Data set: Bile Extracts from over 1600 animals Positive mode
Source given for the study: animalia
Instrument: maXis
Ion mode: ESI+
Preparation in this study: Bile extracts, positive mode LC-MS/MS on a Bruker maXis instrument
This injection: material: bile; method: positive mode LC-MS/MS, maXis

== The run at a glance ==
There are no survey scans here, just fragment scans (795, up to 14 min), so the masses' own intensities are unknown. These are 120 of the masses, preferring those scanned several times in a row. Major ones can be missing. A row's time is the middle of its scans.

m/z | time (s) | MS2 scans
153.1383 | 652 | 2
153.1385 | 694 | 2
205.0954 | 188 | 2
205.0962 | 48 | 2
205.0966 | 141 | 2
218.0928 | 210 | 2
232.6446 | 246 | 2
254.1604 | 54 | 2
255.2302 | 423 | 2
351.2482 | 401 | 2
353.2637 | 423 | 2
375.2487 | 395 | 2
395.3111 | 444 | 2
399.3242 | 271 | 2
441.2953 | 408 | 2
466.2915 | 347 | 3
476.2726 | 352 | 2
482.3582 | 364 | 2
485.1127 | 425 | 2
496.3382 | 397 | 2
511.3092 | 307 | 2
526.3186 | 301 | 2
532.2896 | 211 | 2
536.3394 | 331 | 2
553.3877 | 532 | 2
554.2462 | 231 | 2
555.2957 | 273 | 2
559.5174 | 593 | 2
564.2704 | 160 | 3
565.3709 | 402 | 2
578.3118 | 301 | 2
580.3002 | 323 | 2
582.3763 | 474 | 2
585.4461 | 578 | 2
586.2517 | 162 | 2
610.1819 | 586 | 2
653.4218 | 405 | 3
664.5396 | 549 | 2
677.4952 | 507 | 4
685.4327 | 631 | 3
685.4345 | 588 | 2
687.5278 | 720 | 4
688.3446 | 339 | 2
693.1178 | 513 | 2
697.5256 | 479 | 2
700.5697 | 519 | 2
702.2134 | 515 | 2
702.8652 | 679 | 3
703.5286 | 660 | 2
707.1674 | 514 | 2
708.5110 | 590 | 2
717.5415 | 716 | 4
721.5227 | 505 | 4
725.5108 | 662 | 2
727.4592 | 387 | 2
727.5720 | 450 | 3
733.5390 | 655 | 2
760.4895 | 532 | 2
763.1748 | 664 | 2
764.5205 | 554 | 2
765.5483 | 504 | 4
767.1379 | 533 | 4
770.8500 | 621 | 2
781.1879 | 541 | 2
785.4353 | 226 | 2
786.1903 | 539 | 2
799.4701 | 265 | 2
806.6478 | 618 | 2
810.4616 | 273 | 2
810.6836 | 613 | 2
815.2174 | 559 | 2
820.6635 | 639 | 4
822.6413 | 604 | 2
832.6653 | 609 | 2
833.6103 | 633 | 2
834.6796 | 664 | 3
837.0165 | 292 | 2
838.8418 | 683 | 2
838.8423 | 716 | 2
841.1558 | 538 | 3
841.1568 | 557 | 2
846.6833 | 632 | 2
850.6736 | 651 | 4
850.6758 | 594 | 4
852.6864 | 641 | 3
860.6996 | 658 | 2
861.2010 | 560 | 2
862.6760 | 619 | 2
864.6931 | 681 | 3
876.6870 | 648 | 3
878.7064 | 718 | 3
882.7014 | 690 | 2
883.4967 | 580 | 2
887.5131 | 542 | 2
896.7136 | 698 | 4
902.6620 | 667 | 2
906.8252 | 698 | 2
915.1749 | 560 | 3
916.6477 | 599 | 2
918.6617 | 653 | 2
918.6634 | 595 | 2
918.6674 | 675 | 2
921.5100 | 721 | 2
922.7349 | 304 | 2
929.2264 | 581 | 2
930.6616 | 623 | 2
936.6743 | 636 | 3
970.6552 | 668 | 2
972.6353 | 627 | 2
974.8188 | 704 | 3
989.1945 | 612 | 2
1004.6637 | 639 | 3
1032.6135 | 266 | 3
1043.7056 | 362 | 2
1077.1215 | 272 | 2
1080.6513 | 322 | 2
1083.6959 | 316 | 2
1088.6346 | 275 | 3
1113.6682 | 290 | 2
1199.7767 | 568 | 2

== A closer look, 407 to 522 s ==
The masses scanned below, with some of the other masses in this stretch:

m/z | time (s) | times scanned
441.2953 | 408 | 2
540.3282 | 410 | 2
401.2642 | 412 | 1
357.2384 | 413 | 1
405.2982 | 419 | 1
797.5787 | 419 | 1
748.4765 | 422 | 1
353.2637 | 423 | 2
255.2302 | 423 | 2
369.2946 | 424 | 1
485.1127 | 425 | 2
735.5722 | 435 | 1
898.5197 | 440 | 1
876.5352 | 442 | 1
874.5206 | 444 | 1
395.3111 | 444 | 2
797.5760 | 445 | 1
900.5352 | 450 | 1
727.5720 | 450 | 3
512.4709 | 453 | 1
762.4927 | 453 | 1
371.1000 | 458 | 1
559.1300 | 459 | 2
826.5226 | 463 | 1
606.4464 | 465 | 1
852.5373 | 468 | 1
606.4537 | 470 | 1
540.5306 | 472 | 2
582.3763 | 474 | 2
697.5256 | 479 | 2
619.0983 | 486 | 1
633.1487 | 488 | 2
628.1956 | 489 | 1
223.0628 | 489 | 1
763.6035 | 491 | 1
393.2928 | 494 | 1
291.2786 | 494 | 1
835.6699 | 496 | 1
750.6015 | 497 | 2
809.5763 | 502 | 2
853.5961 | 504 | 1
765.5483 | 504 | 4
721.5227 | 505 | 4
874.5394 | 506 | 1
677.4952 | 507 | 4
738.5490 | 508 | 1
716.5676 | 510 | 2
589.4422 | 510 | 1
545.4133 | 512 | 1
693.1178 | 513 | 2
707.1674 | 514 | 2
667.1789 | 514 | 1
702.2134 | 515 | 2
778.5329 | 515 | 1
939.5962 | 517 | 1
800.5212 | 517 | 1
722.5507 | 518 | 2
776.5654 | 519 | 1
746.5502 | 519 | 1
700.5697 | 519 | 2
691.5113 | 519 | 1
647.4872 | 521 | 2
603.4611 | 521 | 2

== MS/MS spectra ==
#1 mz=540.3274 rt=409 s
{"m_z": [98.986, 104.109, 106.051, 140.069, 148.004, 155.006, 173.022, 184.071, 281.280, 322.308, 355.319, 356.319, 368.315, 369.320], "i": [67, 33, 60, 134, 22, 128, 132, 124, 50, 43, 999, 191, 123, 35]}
Likely the lipid LPS 19:0 (C25H50NO9P, [M+H]+).
Assigned peaks: 368.315 C22H42NO3+; 355.319 C22H43O3+; 322.308 C21H40NO+; 140.069 C7H10NO2+

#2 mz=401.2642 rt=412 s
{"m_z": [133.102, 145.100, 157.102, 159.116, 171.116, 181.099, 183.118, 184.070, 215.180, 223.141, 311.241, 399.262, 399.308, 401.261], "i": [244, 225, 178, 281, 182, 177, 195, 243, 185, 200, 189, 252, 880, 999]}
Fragments with one fitting formula: 171.116 C13H15+, 159.116 C12H15+.

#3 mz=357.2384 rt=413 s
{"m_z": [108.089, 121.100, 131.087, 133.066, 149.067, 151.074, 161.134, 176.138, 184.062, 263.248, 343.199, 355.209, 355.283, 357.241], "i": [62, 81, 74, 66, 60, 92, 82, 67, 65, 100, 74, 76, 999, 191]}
Best ion formula, uncertain: C23H33O3+. A better scan would help confirm this. Some main peaks are unassigned, so the spectrum may be mixed.

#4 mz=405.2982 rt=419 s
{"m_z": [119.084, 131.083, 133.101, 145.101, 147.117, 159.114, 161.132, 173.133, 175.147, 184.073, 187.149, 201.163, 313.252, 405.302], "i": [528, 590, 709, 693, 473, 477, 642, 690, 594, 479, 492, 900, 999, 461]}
Fragments with one fitting formula: 173.133 C13H17+, 161.132 C12H17+, 147.117 C11H15+, 145.101 C11H13+, 133.101 C10H13+.

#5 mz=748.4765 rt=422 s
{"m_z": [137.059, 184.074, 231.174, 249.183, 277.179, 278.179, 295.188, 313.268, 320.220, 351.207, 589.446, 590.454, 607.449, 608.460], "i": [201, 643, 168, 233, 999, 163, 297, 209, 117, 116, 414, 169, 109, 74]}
Best ion formula, uncertain: C38H71NO11P+.
Assigned peaks: 608.460 C32H67NO7P+; 607.449 C36H64O5P+; 590.454 C32H65NO6P+; 589.446 C36H61O6+; 320.220 C19H30NO3+; 295.188 C17H27O4+; 277.179 C17H25O3+; 249.183 C16H25O2+; 231.174 C16H23O+; 184.074 C5H15NO4P+; 137.059 C8H9O2+

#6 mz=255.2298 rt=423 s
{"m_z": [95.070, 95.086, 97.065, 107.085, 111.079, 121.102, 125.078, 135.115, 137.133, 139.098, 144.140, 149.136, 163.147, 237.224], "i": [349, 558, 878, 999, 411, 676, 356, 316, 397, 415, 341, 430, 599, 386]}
C16H31O2+; most likely C16H30O2 as [M+H]+. No structure assigned. Some main peaks are unassigned, so the spectrum may be mixed.

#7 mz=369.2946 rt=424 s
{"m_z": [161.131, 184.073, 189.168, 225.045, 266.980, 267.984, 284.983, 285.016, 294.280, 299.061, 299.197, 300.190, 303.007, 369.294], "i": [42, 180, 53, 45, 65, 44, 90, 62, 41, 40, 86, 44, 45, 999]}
Likely siloxane background ion. A better scan would help confirm this.

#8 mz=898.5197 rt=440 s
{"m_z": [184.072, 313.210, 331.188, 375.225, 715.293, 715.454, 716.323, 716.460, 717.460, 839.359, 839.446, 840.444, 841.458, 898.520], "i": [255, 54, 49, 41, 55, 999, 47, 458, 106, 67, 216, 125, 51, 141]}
C48H78NNaO11P+; most likely C48H78NO11P as [M+Na]+. No structure assigned.
Assigned peaks: 898.520 precursor; 841.458 C45H71NaO11P+ loss of C3H7N; 840.444 C44H68NNaO11P+ loss of C4H10; 839.446 C45H69NaO11P+ loss of C3H9N

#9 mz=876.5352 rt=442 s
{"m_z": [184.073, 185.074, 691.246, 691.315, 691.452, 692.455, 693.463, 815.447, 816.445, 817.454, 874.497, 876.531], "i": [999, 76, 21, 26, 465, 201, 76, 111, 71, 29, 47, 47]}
Comes out with scan 8, and the two masses fit one molecule, C48H78NO11P, as [M+Na]+ there and [M+H]+ here. [M+H]+ of C48H78NO11P; a weak lead is CCC=CCC(O)C=CC=CC=CC(O)CC=CCC=CCCC(=O)OC(COC(=O)CCCCCCCCc1oc(CCC)c(C)c1C)COP(=O)([O-])OCC[N+](C)(C)C or something close to it. Class: Glycerophospholipids.
Assigned peaks: 876.531 precursor; 184.073 C5H15NO4P+

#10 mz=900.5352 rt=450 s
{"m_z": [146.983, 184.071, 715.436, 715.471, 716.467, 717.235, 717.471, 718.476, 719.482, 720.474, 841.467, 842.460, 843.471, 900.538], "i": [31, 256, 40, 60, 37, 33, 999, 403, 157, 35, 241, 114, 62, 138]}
Likely the lipid PC 40:8;O3 (C48H80NO11P, [M+Na]+).
Assigned peaks: 900.538 precursor; 843.471 C45H73NaO11P+ loss of C3H7N; 842.460 C44H70NNaO11P+ loss of C4H10

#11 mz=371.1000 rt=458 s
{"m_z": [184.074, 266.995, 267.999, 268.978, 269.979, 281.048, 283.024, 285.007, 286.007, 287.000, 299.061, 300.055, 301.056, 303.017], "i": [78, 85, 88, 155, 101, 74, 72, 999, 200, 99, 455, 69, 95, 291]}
Likely siloxane background ion.

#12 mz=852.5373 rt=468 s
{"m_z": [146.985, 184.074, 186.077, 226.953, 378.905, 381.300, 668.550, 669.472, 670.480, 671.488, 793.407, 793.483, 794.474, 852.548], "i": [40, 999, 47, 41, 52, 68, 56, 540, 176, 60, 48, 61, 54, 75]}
Best ion formula, uncertain: C46H79NO11P+.
Assigned peaks: 381.300 C23H41O4+
Ranked candidates for C46H78NO11P [M+H]+: CCC=CCC=CCC=CCC=CCC(O)C(O)CCCC(=O)OC(COC(=O)CCCCCCCCc1oc(CCC)c(C)c1C)COP(=O)([O-])OCC[N+](C)(C)C 0.10; CCC=CCC=CCC=CCC=CCC(O)C(O)CCCC(=O)OCC(COP(=O)([O-])OCC[N+](C)(C)C)OC(=O)CCCCCCCCc1oc(CCC)c(C)c1C 0.10; CCC=CCC=CCC=CCCCCCCCC(=O)OCC(COP(=O)([O-])OCC[N+](C)(C)C)OC(=O)CCCC=CCC1C(=O)CC(O)C1C=CC(O)CCCCC 0.04; none of these 0.76

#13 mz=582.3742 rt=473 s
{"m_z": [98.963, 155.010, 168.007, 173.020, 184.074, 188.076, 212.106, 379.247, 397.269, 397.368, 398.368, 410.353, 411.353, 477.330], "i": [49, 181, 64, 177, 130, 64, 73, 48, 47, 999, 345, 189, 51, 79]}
A weak lead: LPS 22:0, C28H56NO9P, [M+H]+.
Assigned peaks: 477.330 C25H50O6P+; 397.368 C25H49O3+; 397.269 C19H42O6P+; 212.106 C14H14NO+; 173.020 C3H10O6P+; 155.010 C3H8O5P+

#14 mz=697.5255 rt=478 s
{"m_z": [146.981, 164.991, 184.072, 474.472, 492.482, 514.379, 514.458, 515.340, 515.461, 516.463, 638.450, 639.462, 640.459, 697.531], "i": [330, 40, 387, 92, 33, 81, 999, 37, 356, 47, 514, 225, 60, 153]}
C37H75N2NaO6P+; most likely C37H75N2O6P as [M+Na]+. No structure assigned.
Assigned peaks: 697.531 precursor; 638.450 C34H66NNaO6P+ loss of C3H9N; 146.981 C2H5NaO4P+

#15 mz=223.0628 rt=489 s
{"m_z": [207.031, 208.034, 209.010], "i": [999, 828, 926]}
Likely siloxane background ion.

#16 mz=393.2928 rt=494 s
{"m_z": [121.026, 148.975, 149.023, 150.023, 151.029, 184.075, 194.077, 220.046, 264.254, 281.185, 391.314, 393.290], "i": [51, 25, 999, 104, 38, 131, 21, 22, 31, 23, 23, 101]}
Best ion formula, uncertain: C22H42NaO4+. A better scan would help confirm this.

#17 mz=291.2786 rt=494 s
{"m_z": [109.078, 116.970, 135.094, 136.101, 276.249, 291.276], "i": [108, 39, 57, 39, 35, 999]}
Best ion formula, uncertain: C19H35N2+. A better scan would help confirm this.

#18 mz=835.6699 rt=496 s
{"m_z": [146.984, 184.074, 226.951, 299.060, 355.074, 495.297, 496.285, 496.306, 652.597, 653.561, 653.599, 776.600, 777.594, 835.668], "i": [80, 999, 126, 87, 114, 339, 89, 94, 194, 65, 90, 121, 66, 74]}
Best ion formula, uncertain: C49H92N2O6P+.
Assigned peaks: 835.668 precursor; 777.594 C45H82N2O6P+ loss of C4H10; 776.600 C47H85O6P+•; 495.297 C26H44N2O5P+; 146.984 C4H4O4P+

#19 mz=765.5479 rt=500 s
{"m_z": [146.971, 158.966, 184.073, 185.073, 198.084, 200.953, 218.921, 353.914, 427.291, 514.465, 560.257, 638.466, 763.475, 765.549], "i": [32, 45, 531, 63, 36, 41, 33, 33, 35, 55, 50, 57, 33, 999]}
A weak lead: SM 38:6;O3, C43H77N2O7P, [M+H]+.
Assigned peaks: 765.549 precursor; 638.466 C40H65NO3P+; 184.073 C5H15NO4P+

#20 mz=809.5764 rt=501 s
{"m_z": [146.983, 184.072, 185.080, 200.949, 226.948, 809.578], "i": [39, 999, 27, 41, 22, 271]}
Best ion formula, uncertain: C45H82N2O8P+.
Assigned peaks: 809.578 precursor; 184.072 C5H15NO4P+

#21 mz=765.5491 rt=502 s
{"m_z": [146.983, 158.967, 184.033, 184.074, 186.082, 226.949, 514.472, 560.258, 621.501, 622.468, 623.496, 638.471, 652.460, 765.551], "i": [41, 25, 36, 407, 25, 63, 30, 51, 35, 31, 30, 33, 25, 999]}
A weak lead: SM 38:6;O3, C43H77N2O7P, [M+H]+.
Assigned peaks: 765.551 precursor; 158.967 CH4O7P+; 146.983 C4H4O4P+

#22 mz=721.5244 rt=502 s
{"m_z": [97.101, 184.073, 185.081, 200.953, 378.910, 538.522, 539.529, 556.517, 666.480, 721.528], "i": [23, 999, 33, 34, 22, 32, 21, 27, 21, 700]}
Best ion formula, uncertain: C41H74N2O6P+.
Assigned peaks: 721.528 precursor; 184.073 C5H15NO4P+

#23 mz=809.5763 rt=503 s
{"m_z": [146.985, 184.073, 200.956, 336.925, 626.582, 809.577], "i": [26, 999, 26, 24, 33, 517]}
Best ion formula, uncertain: C45H82N2O8P+. A better scan would help confirm this.
Assigned peaks: 809.577 precursor; 184.073 C5H15NO4P+

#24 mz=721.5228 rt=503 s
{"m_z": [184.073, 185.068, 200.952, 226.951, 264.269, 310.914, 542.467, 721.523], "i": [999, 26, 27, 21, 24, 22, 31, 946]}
Likely the lipid SM 36:6;O2 (C41H73N2O6P, [M+H]+).
Assigned peaks: 721.523 precursor; 184.073 C5H15NO4P+

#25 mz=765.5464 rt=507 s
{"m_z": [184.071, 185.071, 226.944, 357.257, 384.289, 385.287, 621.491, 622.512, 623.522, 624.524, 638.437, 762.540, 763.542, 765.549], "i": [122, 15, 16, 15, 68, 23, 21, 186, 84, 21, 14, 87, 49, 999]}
Best ion formula, uncertain: C43H78N2O7P+. A better scan would help confirm this.
Assigned peaks: 765.549 precursor; 384.289 C25H38NO2+; 357.257 C27H33+; 184.071 C5H15NO4P+

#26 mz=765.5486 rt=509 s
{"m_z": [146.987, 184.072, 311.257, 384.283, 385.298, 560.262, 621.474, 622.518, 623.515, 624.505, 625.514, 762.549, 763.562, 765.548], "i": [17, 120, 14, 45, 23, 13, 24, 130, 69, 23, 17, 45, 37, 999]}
A weak lead: SM 38:6;O3, C43H77N2O7P, [M+H]+.
Assigned peaks: 765.548 precursor; 384.283 C18H43NO5P+; 311.257 C19H35O3+; 184.072 C5H15NO4P+

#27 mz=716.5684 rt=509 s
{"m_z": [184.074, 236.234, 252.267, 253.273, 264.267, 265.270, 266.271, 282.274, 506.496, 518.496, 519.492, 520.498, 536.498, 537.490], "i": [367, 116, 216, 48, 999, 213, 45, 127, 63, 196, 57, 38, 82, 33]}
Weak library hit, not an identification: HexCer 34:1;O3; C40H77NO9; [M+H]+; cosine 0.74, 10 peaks.

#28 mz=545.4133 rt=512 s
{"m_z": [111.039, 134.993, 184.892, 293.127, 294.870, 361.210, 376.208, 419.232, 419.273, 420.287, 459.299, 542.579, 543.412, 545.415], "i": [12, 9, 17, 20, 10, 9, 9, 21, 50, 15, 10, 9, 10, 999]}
Best ion formula, uncertain: C32H58NaO5+. A better scan would help confirm this.

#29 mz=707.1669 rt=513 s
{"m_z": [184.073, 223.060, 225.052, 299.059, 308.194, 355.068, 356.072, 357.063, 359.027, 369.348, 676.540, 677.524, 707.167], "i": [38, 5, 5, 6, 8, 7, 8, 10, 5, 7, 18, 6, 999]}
Likely siloxane background ion. A better scan would help confirm this.

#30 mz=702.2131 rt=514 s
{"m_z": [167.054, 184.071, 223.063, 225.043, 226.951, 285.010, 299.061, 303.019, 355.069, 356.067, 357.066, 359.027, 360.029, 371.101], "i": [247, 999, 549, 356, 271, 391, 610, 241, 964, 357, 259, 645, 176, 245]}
Likely siloxane background ion.

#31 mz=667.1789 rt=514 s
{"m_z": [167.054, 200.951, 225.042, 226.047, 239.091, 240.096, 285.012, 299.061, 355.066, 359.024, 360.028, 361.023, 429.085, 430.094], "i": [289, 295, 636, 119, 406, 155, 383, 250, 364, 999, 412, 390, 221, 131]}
Likely siloxane background ion.

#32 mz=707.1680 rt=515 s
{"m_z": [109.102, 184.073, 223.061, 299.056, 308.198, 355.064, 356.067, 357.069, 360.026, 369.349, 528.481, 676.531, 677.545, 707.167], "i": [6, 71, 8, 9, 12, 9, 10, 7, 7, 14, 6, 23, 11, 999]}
Likely siloxane background ion. A better scan would help confirm this.

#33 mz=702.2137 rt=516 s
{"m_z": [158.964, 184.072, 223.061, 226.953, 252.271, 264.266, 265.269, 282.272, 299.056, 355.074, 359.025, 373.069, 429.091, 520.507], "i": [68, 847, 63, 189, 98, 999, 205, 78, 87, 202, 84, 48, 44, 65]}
Likely siloxane background ion. A better scan would help confirm this.

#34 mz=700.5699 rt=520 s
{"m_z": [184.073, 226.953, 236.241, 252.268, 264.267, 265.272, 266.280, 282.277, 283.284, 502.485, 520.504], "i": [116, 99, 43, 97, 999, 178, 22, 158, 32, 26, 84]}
The fragments point to hexosylceramide: HexCer 18:1;O2/16:0, C40H77NO8, [M+H]+.
Assigned peaks: 520.504 C34H66NO2+; 282.277 C18H36NO+; 264.267 C18H34N+; 252.268 C17H34N+

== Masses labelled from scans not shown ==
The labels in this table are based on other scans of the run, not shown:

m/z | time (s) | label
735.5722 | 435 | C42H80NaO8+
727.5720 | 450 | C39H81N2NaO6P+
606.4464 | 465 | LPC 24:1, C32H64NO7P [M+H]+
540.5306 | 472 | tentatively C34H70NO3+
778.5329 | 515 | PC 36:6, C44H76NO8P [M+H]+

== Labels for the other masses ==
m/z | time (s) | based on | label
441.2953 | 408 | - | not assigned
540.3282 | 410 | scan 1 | likely LPS 19:0, C25H50NO9P [M+H]+
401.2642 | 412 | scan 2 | not assigned
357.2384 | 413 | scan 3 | tentatively C23H33O3+ (the spectrum may be mixed)
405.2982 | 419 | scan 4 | not assigned
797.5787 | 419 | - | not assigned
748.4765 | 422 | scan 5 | tentatively C38H71NO11P+
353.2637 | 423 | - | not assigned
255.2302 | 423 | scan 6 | probably C16H30O2 [M+H]+ (the spectrum may be mixed)
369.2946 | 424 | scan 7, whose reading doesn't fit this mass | not assigned
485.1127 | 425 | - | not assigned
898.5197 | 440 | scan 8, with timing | probably [M+Na]+ of the molecule that gives 876.5352 (C48H78NO11P)
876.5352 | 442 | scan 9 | tentatively CCC=CCC(O)C=CC=CC=CC(O)CC=CCC=CCCC(=O)OC(COC(=O)CCCCCCCCc1oc(CCC)c(C)c1C)COP(=O)([O-])OCC[N+](C)(C)C or an isomer, C48H78NO11P [M+H]+
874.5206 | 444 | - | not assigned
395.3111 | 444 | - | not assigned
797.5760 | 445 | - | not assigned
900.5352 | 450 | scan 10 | likely PC 40:8;O3, C48H80NO11P [M+Na]+
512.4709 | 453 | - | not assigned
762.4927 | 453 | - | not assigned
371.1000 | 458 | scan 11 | probably a siloxane background ion
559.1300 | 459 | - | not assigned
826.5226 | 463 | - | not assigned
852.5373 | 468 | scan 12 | tentatively C46H79NO11P+
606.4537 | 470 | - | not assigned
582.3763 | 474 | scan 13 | tentatively LPS 22:0, C28H56NO9P [M+H]+
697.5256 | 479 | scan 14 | probably C37H75N2O6P [M+Na]+
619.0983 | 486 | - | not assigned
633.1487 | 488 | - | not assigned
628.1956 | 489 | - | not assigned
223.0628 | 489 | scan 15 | probably a siloxane background ion
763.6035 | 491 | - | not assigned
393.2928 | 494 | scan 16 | tentatively C22H42NaO4+
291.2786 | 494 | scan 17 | tentatively C19H35N2+
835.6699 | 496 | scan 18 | tentatively C49H92N2O6P+
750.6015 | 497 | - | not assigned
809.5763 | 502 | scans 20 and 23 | tentatively C45H82N2O8P+
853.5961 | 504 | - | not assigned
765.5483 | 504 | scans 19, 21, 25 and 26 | tentatively SM 38:6;O3, C43H77N2O7P [M+H]+
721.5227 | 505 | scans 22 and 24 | likely SM 36:6;O2, C41H73N2O6P [M+H]+
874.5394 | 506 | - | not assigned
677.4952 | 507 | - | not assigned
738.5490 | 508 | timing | probably [M+NH4]+ of the molecule that gives 721.5227 (likely SM 36:6;O2)
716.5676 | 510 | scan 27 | not assigned
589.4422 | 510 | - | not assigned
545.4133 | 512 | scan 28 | tentatively C32H58NaO5+
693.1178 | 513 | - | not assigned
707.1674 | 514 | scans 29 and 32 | probably a siloxane background ion
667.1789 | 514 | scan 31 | probably a siloxane background ion
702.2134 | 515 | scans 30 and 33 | probably a siloxane background ion
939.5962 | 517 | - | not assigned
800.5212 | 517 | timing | probably [M+Na]+ of the molecule that gives 778.5329 (PC 36:6)
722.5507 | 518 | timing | probably [M+Na]+ of the molecule that gives 700.5697 (HexCer 18:1;O2/16:0)
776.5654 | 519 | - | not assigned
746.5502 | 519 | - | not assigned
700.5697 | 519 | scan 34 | HexCer 18:1;O2/16:0, C40H77NO8 [M+H]+
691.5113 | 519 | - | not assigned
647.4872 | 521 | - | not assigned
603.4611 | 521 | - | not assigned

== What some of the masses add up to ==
- At 442 s, 2 masses probably come from one molecule, tentatively CCC=CCC(O)C=CC=CC=CC(O)CC=CCC=CCCC(=O)OC(COC(=O)CCCCCCCCc1oc(CCC)c(C)c1C)COP(=O)([O-])OCC[N+](C)(C)C or an isomer (C48H78NO11P): 876.5352 [M+H]+ and 898.5197 [M+Na]+.
- At 505 s, 2 masses probably come from one molecule, likely SM 36:6;O2 (C41H73N2O6P): 721.5227 [M+H]+ and 738.5490 [M+NH4]+.
- At 515 s, 2 masses probably come from one molecule, PC 36:6 (C44H76NO8P): 778.5329 [M+H]+ and 800.5212 [M+Na]+.
- At 519 s, 2 masses probably come from one molecule, HexCer 18:1;O2/16:0 (C40H77NO8): 700.5697 [M+H]+ and 722.5507 [M+Na]+.